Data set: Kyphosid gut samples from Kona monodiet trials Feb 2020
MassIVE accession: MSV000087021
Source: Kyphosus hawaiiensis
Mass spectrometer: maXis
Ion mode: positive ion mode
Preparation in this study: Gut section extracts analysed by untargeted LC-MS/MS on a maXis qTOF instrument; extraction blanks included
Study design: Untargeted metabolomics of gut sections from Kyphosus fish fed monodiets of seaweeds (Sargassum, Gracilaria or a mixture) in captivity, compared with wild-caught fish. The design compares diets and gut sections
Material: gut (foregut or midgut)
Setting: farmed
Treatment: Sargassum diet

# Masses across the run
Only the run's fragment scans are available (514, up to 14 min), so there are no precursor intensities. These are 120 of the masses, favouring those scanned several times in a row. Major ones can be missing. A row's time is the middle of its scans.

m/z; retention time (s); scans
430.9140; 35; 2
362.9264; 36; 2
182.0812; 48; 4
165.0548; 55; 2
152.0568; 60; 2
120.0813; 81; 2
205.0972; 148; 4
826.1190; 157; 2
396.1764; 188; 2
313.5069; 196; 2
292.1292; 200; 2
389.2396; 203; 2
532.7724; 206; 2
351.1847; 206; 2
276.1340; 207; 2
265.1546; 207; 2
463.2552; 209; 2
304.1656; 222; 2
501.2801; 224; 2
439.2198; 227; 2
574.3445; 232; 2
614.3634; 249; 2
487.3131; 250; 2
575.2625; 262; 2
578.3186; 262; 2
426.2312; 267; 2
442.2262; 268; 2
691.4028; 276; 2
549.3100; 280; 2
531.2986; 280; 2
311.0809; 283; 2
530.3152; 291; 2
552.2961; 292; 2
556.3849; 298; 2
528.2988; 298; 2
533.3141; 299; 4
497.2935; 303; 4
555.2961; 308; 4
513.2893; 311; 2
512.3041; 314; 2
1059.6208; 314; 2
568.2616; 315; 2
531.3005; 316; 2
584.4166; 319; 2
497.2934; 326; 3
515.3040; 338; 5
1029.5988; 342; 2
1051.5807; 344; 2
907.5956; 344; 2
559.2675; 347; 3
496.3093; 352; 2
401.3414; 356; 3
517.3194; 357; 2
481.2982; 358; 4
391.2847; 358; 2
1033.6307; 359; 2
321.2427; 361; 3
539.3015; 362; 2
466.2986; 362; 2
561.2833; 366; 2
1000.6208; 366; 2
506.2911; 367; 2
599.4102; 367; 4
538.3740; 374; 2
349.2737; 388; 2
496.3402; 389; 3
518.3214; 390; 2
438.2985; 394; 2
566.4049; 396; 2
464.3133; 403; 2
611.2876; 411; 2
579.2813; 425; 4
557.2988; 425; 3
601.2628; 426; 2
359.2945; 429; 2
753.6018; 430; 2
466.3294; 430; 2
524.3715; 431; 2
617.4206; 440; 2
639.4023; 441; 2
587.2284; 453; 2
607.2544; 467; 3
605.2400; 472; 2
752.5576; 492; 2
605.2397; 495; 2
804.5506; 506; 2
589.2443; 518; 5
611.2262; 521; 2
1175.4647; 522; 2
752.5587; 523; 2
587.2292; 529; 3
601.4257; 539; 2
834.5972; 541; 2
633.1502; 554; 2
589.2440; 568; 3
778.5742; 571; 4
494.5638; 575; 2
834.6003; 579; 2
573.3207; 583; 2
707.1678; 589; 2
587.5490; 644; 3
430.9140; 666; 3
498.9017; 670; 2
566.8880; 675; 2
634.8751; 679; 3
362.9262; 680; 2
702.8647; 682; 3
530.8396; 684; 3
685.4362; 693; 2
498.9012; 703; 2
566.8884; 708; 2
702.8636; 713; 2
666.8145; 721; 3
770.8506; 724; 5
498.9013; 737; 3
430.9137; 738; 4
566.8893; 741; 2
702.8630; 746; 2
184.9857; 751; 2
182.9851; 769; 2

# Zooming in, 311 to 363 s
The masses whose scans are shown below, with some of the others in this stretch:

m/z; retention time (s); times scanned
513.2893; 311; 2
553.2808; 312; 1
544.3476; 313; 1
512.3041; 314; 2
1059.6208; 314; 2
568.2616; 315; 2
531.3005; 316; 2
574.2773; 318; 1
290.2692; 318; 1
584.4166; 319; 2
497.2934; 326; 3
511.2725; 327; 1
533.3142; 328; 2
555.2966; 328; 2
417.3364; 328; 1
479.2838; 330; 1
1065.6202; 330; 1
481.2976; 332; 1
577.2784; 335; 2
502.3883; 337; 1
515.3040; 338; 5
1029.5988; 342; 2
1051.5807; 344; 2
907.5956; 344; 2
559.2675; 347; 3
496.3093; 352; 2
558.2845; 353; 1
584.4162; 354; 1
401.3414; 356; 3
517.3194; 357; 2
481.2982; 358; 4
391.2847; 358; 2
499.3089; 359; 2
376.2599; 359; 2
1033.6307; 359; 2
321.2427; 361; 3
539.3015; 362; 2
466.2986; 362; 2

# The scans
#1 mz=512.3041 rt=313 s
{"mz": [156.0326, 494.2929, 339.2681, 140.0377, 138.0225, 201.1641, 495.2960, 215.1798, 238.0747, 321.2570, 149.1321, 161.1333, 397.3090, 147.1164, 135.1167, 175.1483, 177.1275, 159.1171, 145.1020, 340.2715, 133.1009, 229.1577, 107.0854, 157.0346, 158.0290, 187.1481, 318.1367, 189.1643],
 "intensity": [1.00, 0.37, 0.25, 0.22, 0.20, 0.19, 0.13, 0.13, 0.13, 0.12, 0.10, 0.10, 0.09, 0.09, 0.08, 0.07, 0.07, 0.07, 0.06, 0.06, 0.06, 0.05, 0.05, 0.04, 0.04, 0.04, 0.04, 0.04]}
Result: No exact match. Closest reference: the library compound, CC(CCC(=O)NC(CCS(=O)(=O)O)C(=O)O)C1CCC2C3C(O)CC4CC(O)CCC4(C)C3CCC12C ([M+H-H2O]+ 540.2990), shifted by -27.9949 (-CO). 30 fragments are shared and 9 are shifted. That gives C27H46NO6S+. The scaffold is a hypothesis.
Fragment ions: 494.2929: C27H44NO5S+ | 339.2681: C24H35O+ | 318.1367: C14H24NO5S+ | 238.0747: C8H16NO5S+ | 215.1798: C16H23+ | 201.1641: C15H21+ | 189.1643: C14H21+ | 187.1481: C14H19+ | 177.1275: C12H17O+ | 175.1483: C13H19+ | 161.1333: C12H17+ | 159.1171: C12H15+ | 156.0326: C3H10NO4S+ | 149.1321: C11H17+ | 147.1164: C11H15+ | 145.1020: C11H13+ | 138.0225: C3H8NO3S+ | 135.1167: C10H15+ | 133.1009: C10H13+ | 107.0854: C8H11+

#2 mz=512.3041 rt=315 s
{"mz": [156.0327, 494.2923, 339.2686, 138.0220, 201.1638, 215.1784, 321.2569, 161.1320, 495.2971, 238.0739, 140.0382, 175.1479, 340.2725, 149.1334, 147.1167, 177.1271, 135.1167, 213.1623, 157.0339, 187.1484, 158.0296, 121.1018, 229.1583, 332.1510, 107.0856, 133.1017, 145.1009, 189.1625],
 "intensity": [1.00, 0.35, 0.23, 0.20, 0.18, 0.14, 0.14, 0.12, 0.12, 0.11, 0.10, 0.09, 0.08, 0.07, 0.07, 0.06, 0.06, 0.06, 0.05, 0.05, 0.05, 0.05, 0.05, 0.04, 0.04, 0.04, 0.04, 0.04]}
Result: The ion is C27H46NO6S+. (p = 0.99).
Fragment ions: 339.2686: C24H35O+ | 238.0739: C8H16NO5S+ | 229.1583: C16H21O+ | 201.1638: C15H21+ | 187.1484: C14H19+ | 177.1271: C12H17O+ | 175.1479: C13H19+ | 161.1320: C12H17+ | 156.0327: C3H10NO4S+ | 149.1334: C11H17+ | 147.1167: C11H15+ | 145.1009: C11H13+ | 140.0382: C3H10NO3S+ | 138.0220: C3H8NO3S+ | 135.1167: C10H15+ | 133.1017: C10H13+ | 121.1018: C9H13+ | 107.0856: C8H11+

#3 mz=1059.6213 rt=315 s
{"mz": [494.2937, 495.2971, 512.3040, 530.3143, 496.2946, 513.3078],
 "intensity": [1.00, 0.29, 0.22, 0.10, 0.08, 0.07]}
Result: Best ion formula, uncertain: C54H95N2O14S2+. (p = 0.75). Class: Steroids and steroid derivatives.
Fragment ions: 512.3040: C27H46NO6S+ | 496.2946: C23H46NO8S+ | 494.2937: C27H44NO5S+
Candidates for C27H47NO7S [2M+H]+, with the chance of each: CC(CCC(=O)NC(CO)CS(=O)(=O)O)C1CCC2C3CCC4CC(O)CCC4(C)C3CC(O)C12C 0.11 | CC(CCC(=O)NC(CO)CS(=O)(=O)O)C1CCC2C3C(O)CC4CC(O)CCC4(C)C3CCC12C (in silico) 0.10 | CC(CCC(=O)N(C)CCS(=O)(=O)O)C1CCC2C3C(O)C(O)C4CC(O)CCC4(C)C3CCC12C 0.06 | CC(CCC(=O)NCC(O)CS(=O)(=O)O)C1CCC2C3C(O)CC4CC(O)CCC4(C)C3CCC12C (in silico) 0.04 | not listed 0.69

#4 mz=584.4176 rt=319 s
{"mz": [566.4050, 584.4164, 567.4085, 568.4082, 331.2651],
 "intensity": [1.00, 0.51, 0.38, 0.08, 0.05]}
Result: Likely formula C32H57NO8 ([M+H]+, ion C32H58NO8+). (p = 0.74).
Fragment ions: 584.4164: C32H58NO8+ precursor | 566.4050: C32H56NO7+

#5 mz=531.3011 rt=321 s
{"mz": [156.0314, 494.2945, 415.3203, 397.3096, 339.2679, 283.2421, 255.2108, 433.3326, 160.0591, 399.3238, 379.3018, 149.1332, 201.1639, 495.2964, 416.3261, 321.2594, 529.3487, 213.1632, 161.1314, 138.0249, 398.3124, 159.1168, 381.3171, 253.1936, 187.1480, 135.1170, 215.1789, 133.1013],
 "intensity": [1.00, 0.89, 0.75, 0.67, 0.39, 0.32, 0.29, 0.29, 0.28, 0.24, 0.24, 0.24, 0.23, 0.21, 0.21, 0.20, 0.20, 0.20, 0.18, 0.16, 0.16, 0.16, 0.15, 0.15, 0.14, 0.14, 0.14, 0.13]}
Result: Small ions: 159.1168 C12H15+, 135.1170 C10H15+, 133.1013 C10H13+.

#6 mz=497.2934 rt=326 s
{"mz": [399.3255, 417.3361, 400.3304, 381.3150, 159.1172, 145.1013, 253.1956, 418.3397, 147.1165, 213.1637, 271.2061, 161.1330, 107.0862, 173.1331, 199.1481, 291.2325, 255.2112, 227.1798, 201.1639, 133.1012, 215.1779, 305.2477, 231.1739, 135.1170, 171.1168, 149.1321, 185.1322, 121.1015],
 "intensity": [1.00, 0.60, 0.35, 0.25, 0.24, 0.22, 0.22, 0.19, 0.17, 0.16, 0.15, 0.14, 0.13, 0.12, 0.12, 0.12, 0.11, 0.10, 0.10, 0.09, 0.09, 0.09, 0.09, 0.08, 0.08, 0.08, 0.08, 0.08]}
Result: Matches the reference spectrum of CARP toxin. Formula C27H48O8S, ion [M+H-2H2O]+, structure C(CCC(CO)COS(=O)(=O)O)C(C)C1CCC2C3C(O)CC4CC(O)CCC4(C)C3CC(O)C12C. No standard was run, so an isomer is possible. Belongs to Lipids and lipid-like molecules / Steroids and steroid derivatives.
Fragment ions: 417.3361: C27H45O3+ | 399.3255: C27H43O2+ | 305.2477: C20H33O2+ | 291.2325: C19H31O2+ | 271.2061: C19H27O+ | 255.2112: C19H27+ | 253.1956: C19H25+ | 231.1739: C16H23O+ | 227.1798: C17H23+ | 213.1637: C16H21+ | 201.1639: C15H21+ | 199.1481: C15H19+ | 185.1322: C14H17+ | 173.1331: C13H17+ | 171.1168: C13H15+ | 161.1330: C12H17+ | 159.1172: C12H15+ | 149.1321: C11H17+ | 147.1165: C11H15+ | 145.1013: C11H13+ | 135.1170: C10H15+ | 133.1012: C10H13+ | 121.1015: C9H13+ | 107.0862: C8H11+

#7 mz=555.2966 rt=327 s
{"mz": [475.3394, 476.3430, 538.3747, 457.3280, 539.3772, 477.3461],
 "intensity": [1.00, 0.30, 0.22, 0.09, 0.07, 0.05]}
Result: Likely formula C27H48O8S ([M+Na]+, ion C27H48NaO8S+). (p = 0.98). Class: Steroids and steroid derivatives.
Fragment ions: 475.3394: C27H48NaO5+

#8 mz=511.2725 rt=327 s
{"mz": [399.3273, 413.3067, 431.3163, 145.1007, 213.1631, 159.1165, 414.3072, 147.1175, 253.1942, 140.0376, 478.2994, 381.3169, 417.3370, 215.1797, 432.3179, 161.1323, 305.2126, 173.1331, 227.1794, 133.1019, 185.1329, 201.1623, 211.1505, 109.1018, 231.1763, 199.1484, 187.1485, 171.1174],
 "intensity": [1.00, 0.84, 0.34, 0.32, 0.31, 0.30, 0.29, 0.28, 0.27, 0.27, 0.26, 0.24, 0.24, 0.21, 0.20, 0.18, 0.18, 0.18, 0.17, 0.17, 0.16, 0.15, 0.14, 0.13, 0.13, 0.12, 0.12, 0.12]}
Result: The ion is C27H43O7S+. (p = 0.93).
Fragment ions: 431.3163: C27H43O4+ | 413.3067: C27H41O3+ | 227.1794: C17H23+ | 215.1797: C16H23+ | 213.1631: C16H21+ | 199.1484: C15H19+ | 187.1485: C14H19+ | 185.1329: C14H17+ | 173.1331: C13H17+ | 171.1174: C13H15+ | 161.1323: C12H17+ | 159.1165: C12H15+ | 147.1175: C11H15+ | 145.1007: C11H13+ | 133.1019: C10H13+ | 109.1018: C8H13+

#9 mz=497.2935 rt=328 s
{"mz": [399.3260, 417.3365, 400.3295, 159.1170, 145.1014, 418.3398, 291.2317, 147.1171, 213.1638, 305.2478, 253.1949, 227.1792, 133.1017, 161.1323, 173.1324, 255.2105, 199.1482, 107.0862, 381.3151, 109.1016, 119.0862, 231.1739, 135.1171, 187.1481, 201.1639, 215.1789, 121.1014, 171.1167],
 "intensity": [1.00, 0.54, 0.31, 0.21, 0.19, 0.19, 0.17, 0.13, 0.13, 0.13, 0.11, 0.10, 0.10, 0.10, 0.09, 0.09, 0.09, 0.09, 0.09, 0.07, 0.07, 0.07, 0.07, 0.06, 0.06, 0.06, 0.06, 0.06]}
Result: The ion is C27H45O6S+. (p = 1.00). Class: Steroids and steroid derivatives.
Fragment ions: 417.3365: C27H45O3+ | 399.3260: C27H43O2+ | 305.2478: C20H33O2+ | 291.2317: C19H31O2+ | 255.2105: C19H27+ | 253.1949: C19H25+ | 231.1739: C16H23O+ | 227.1792: C17H23+ | 215.1789: C16H23+ | 213.1638: C16H21+ | 201.1639: C15H21+ | 199.1482: C15H19+ | 187.1481: C14H19+ | 173.1324: C13H17+ | 171.1167: C13H15+ | 161.1323: C12H17+ | 159.1170: C12H15+ | 147.1171: C11H15+ | 145.1014: C11H13+ | 135.1171: C10H15+ | 133.1017: C10H13+ | 121.1014: C9H13+ | 119.0862: C9H11+ | 109.1016: C8H13+ | 107.0862: C8H11+

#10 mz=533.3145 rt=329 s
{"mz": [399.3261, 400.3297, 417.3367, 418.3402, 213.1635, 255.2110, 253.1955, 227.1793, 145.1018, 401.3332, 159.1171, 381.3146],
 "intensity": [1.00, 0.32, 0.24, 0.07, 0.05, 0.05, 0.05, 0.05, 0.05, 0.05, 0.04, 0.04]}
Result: Comes out with scan 6, and the two masses fit one molecule, C27H48O8S, as [M+H-2H2O]+ there and [M+H]+ here. That would make the ion C27H49O8S+.

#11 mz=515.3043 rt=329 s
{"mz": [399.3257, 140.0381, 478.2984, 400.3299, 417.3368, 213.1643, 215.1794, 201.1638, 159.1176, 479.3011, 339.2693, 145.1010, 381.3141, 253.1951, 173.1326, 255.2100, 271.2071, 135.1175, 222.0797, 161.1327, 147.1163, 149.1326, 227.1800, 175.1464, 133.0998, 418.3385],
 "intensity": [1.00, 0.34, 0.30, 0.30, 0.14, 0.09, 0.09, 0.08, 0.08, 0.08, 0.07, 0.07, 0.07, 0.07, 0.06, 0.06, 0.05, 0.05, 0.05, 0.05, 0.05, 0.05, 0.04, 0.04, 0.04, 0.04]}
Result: Best ion formula, uncertain: C27H47O7S+.

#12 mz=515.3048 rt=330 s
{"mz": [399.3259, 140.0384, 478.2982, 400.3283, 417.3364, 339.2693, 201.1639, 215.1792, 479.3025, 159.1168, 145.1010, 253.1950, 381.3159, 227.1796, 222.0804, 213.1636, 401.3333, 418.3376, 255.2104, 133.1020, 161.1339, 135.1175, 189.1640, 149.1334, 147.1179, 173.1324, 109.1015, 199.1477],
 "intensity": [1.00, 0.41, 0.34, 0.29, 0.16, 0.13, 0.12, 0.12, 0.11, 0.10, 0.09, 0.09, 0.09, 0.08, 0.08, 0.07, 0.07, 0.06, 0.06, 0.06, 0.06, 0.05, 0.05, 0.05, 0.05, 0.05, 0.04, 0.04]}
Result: Best ion formula, uncertain: C27H47O7S+.

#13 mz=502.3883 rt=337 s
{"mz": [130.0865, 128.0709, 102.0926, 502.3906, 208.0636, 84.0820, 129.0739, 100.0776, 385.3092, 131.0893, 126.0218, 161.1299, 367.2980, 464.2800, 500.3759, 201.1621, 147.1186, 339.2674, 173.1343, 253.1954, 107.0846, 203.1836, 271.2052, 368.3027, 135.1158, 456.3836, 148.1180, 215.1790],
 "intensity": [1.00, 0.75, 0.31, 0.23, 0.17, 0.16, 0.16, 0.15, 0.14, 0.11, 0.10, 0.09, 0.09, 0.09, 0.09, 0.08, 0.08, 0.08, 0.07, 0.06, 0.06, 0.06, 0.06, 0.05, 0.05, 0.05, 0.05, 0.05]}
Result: Small ions: 130.0865 C6H12NO2+, 128.0709 C6H10NO2+.

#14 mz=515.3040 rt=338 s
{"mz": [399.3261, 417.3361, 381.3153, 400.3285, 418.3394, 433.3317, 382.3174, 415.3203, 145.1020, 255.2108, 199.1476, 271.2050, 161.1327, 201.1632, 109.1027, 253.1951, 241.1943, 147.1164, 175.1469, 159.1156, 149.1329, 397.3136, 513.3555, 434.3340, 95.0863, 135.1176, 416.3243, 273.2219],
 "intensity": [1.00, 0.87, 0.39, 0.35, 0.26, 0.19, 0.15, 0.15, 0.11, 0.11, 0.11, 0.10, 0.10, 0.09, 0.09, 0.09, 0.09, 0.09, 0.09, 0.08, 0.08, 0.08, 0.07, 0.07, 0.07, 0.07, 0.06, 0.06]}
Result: Likely formula C27H46O7S ([M+H]+, ion C27H47O7S+).

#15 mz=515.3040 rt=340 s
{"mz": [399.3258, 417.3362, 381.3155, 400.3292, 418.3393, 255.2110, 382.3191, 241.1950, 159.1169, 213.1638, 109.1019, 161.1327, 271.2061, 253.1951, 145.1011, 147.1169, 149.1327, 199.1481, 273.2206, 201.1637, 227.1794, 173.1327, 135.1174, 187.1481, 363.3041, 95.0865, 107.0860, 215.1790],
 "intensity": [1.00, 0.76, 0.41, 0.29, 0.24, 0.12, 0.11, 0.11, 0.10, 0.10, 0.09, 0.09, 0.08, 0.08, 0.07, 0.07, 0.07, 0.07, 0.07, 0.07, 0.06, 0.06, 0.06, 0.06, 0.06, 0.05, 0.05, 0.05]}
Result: The ion is C27H47O7S+.

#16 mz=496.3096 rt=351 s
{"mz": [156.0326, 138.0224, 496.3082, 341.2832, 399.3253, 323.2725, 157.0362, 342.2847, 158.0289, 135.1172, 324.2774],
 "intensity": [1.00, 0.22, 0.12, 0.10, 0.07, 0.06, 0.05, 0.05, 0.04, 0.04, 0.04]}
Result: Tentatively CC(CCC(=O)NC(CO)CS(=O)(=O)O)C1CCC2C3CCC4CC(O)CCC4(C)C3CCC12C or a related isomer (C27H47NO6S, [M+H-H2O]+). (p = 0.51). Class: Steroids and steroid derivatives.
Fragment ions: 496.3082: C27H46NO5S+ precursor | 399.3253: C27H43O2+ | 156.0326: C3H10NO4S+ | 138.0224: C3H8NO3S+ | 135.1172: C10H15+
Candidates for C27H47NO6S [M+H-H2O]+, with the chance of each: CC(CCC(=O)NC(CO)CS(=O)(=O)O)C1CCC2C3CCC4CC(O)CCC4(C)C3CCC12C 0.40 | CC(CCC(=O)NCC(O)CS(=O)(=O)O)C1CCC2C3CCC4CC(O)CCC4(C)C3CCC12C (in silico) 0.06 | not listed 0.54

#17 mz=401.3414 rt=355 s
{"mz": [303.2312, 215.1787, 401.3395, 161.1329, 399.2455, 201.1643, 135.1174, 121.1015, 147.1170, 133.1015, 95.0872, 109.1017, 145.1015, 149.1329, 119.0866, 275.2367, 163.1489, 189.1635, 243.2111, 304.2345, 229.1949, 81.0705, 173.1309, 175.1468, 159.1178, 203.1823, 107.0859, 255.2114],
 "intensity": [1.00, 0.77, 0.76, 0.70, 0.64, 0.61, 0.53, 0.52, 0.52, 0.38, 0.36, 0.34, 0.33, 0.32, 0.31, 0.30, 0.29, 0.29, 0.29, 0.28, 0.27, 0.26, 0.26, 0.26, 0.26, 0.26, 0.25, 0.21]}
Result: Small ions: 161.1329 C12H17+, 149.1329 C11H17+, 147.1170 C11H15+, 145.1015 C11H13+, 135.1174 C10H15+, 133.1015 C10H13+, 121.1015 C9H13+, 109.1017 C8H13+, 107.0859 C8H11+.

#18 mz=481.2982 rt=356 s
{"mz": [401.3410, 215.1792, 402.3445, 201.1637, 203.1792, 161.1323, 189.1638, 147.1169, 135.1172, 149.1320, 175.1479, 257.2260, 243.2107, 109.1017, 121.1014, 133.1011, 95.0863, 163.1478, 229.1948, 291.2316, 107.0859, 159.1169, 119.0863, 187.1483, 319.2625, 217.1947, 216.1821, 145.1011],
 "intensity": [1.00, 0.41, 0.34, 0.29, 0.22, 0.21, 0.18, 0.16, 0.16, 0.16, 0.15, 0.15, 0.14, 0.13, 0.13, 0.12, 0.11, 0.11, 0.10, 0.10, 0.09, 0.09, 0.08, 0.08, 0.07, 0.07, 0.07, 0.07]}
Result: Likely formula C27H48O7S ([M+H-2H2O]+, ion C27H45O5S+). (p = 0.82). Class: Steroids and steroid derivatives.
Fragment ions: 401.3410: C27H45O2+ | 291.2316: C19H31O2+ | 257.2260: C19H29+ | 243.2107: C18H27+ | 229.1948: C17H25+ | 217.1947: C16H25+ | 215.1792: C16H23+ | 203.1792: C15H23+ | 201.1637: C15H21+ | 189.1638: C14H21+ | 187.1483: C14H19+ | 175.1479: C13H19+ | 163.1478: C12H19+ | 161.1323: C12H17+ | 159.1169: C12H15+ | 149.1320: C11H17+ | 147.1169: C11H15+ | 145.1011: C11H13+ | 135.1172: C10H15+ | 133.1011: C10H13+ | 121.1014: C9H13+ | 119.0863: C9H11+ | 109.1017: C8H13+ | 107.0859: C8H11+ | 95.0863: C7H11+

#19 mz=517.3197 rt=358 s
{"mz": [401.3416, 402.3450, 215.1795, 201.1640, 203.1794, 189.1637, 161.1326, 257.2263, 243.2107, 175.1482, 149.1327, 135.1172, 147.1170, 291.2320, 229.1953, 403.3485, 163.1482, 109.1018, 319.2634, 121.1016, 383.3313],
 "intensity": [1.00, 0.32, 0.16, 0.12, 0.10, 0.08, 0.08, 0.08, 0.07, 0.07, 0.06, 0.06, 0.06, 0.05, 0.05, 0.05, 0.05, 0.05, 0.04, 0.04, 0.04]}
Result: Appears at about the same time as scan 18, and together they fit one molecule, C27H48O7S, as [M+H-2H2O]+ there and [M+H]+ here. So this ion is probably C27H49O7S+.

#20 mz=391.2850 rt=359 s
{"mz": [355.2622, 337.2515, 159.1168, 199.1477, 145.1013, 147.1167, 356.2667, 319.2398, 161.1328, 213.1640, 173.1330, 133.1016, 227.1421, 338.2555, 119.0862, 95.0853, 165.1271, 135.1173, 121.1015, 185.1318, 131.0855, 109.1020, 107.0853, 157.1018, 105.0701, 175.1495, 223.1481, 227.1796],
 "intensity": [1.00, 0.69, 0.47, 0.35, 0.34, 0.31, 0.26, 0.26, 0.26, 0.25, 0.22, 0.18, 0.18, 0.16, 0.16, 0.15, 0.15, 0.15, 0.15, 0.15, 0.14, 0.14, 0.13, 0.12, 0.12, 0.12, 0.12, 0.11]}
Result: Likely formula C24H38O4 ([M+H]+, ion C24H39O4+). (p = 0.79). Class: Steroids and steroid derivatives.
Fragment ions: 227.1796: C17H23+ | 213.1640: C16H21+ | 199.1477: C15H19+ | 185.1318: C14H17+ | 173.1330: C13H17+ | 165.1271: C11H17O+ | 161.1328: C12H17+ | 159.1168: C12H15+ | 157.1018: C12H13+ | 147.1167: C11H15+ | 145.1013: C11H13+ | 135.1173: C10H15+ | 133.1016: C10H13+ | 131.0855: C10H11+ | 121.1015: C9H13+ | 119.0862: C9H11+ | 109.1020: C8H13+ | 107.0853: C8H11+ | 105.0701: C8H9+ | 95.0853: C7H11+
Candidates, with the chance of each: CC(CCC(=O)O)C1CCC2C3CC(=O)C4CC(O)CCC4(C)C3CCC12C as [M+H]+ 0.16 | 3beta,7beta-Dihydroxychol-5-en-24-oic Acid, CC(CCC(=O)O)C1CCC2C3C(O)C=C4CC(O)CCC4(C)C3CCC12C as [M+H]+ 0.06 | Muricholic acid, CC(CCC(=O)O)C1CCC2C3C(O)C(O)C4CC(O)CCC4(C)C3CCC12C as [M+H-H2O]+ 0.04 | 12alpha-hydroxy-3-oxo-5beta-cholan-24-oate, CC(CCC(=O)O)C1CCC2C3CCC4CC(=O)CCC4(C)C3CC(O)C12C as [M+H]+ 0.04 | not listed 0.70

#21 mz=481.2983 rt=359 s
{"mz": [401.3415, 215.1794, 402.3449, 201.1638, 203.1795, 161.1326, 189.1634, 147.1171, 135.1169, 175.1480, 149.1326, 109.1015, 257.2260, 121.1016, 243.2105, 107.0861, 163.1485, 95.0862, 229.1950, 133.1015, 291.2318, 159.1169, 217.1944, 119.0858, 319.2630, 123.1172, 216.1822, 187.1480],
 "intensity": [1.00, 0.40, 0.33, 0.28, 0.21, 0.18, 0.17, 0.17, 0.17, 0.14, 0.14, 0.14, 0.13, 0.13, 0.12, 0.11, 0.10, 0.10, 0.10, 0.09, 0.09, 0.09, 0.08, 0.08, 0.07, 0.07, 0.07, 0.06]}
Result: Likely formula C27H48O7S ([M+H-2H2O]+, ion C27H45O5S+). (p = 0.82). Class: Steroids and steroid derivatives.
Fragment ions: 401.3415: C27H45O2+ | 319.2630: C21H35O2+ | 291.2318: C19H31O2+ | 257.2260: C19H29+ | 243.2105: C18H27+ | 229.1950: C17H25+ | 217.1944: C16H25+ | 215.1794: C16H23+ | 203.1795: C15H23+ | 201.1638: C15H21+ | 189.1634: C14H21+ | 187.1480: C14H19+ | 175.1480: C13H19+ | 163.1485: C12H19+ | 161.1326: C12H17+ | 159.1169: C12H15+ | 149.1326: C11H17+ | 147.1171: C11H15+ | 135.1169: C10H15+ | 133.1015: C10H13+ | 123.1172: C9H15+ | 121.1016: C9H13+ | 119.0858: C9H11+ | 109.1015: C8H13+ | 107.0861: C8H11+ | 95.0862: C7H11+

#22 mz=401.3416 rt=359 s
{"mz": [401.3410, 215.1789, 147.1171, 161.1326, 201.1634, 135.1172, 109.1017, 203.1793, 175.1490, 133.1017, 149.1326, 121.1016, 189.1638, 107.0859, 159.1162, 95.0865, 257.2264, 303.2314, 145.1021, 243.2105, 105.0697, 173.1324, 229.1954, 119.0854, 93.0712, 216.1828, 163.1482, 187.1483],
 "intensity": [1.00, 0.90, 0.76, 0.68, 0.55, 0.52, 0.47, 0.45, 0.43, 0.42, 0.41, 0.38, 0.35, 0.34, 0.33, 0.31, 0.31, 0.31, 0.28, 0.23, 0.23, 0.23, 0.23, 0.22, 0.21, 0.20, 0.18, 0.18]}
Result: The ion is C27H45O2+. (p = 0.99). Class: Steroids and steroid derivatives.
Fragment ions: 401.3410: C27H45O2+ precursor | 303.2314: C20H31O2+ | 257.2264: C19H29+ | 243.2105: C18H27+ | 229.1954: C17H25+ | 215.1789: C16H23+ | 203.1793: C15H23+ | 201.1634: C15H21+ | 189.1638: C14H21+ | 187.1483: C14H19+ | 175.1490: C13H19+ | 173.1324: C13H17+ | 163.1482: C12H19+ | 161.1326: C12H17+ | 159.1162: C12H15+ | 149.1326: C11H17+ | 147.1171: C11H15+ | 145.1021: C11H13+ | 135.1172: C10H15+ | 133.1017: C10H13+ | 121.1016: C9H13+ | 119.0854: C9H11+ | 109.1017: C8H13+ | 107.0859: C8H11+ | 105.0697: C8H9+ | 95.0865: C7H11+
Candidates, with the chance of each: CC(CCCC(CO)CO)C1CCC2C3C(O)CC4CC(O)CCC4(C)C3CCC12C as [M+H-2H2O]+ 0.07 | 3beta-Hydroxy-5beta-cholestan-26-oic acid, CC(CCCC(C)C1CCC2C3CCC4CC(O)CCC4(C)C3CCC12C)C(=O)O as [M+H-H2O]+ 0.03 | CC(CCCC(CO)CO)C1CCC2C3CCC4CC(O)CCC4(C)C3CC(O)C12C as [M+H-2H2O]+ (in silico) 0.03 | not listed 0.87

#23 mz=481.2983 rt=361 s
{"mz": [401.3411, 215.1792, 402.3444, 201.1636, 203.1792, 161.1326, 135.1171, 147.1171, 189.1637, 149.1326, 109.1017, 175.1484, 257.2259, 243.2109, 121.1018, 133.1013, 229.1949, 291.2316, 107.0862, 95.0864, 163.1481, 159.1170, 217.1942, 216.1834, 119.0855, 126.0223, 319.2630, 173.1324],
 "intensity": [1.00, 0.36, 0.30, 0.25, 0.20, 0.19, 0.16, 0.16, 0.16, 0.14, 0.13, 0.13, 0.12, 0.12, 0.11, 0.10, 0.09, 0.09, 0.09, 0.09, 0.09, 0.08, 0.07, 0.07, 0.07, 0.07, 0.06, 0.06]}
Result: Likely formula C27H48O7S ([M+H-2H2O]+, ion C27H45O5S+). (p = 0.82).
Fragment ions: 401.3411: C27H45O2+ | 319.2630: C21H35O2+ | 291.2316: C19H31O2+ | 257.2259: C19H29+ | 243.2109: C18H27+ | 229.1949: C17H25+ | 215.1792: C16H23+ | 203.1792: C15H23+ | 201.1636: C15H21+ | 189.1637: C14H21+ | 175.1484: C13H19+ | 173.1324: C13H17+ | 163.1481: C12H19+ | 161.1326: C12H17+ | 159.1170: C12H15+ | 149.1326: C11H17+ | 147.1171: C11H15+ | 135.1171: C10H15+ | 133.1013: C10H13+ | 121.1018: C9H13+ | 119.0855: C9H11+ | 109.1017: C8H13+ | 107.0862: C8H11+ | 95.0864: C7H11+

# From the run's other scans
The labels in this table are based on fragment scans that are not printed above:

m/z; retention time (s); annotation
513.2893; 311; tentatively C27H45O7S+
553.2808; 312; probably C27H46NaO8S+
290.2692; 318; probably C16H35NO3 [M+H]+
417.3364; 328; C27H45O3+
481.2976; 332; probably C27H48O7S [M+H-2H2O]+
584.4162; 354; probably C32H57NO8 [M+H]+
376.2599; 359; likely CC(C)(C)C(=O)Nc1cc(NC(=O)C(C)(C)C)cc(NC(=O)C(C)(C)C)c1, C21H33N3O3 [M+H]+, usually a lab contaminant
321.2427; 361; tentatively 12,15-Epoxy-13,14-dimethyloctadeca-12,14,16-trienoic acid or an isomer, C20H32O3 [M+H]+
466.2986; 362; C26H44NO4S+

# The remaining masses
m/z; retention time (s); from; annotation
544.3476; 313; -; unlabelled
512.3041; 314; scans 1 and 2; C27H46NO6S+
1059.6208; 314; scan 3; tentatively C54H95N2O14S2+
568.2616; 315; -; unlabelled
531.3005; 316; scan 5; unlabelled
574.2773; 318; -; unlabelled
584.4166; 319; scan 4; probably C32H57NO8 [M+H]+
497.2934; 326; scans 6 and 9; putatively CARP toxin, C27H48O8S [M+H-2H2O]+
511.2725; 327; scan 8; C27H43O7S+
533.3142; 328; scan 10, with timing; probably [M+H]+ of the molecule that gives 497.2934 (putatively CARP toxin)
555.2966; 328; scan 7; probably C27H48O8S [M+Na]+
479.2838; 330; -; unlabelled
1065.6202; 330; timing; probably [2M+H]+ of the molecule that gives 497.2934 (putatively CARP toxin)
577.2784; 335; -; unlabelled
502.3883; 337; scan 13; unlabelled
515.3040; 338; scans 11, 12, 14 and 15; probably C27H46O7S [M+H]+
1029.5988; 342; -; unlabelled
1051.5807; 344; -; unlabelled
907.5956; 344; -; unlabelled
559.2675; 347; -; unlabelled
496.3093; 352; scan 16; tentatively CC(CCC(=O)NC(CO)CS(=O)(=O)O)C1CCC2C3CCC4CC(O)CCC4(C)C3CCC12C or an isomer, C27H47NO6S [M+H-H2O]+
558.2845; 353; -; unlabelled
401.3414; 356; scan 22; C27H45O2+
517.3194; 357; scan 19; probably C27H48O7S [M+H]+
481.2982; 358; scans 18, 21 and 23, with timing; probably [M+H-2H2O]+ of the molecule that gives 517.3194 (C27H48O7S)
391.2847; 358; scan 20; probably C24H38O4 [M+H]+
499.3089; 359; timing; probably [M+H-H2O]+ of the molecule that gives 517.3194 (C27H48O7S)
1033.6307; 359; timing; probably [2M+H]+ of the molecule that gives 517.3194 (C27H48O7S)
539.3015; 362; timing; probably [M+Na]+ of the molecule that gives 517.3194 (C27H48O7S)

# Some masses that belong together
- At 326 s, 3 masses probably come from one molecule, putatively CARP toxin (C27H48O8S): 497.2934 [M+H-2H2O]+, 533.3142 [M+H]+ and 1065.6202 [2M+H]+.
- At 357 s, 5 masses probably come from one molecule, C27H48O7S: 517.3194 [M+H]+, 539.3015 [M+Na]+, 499.3089 [M+H-H2O]+, 481.2982 [M+H-2H2O]+ and 1033.6307 [2M+H]+.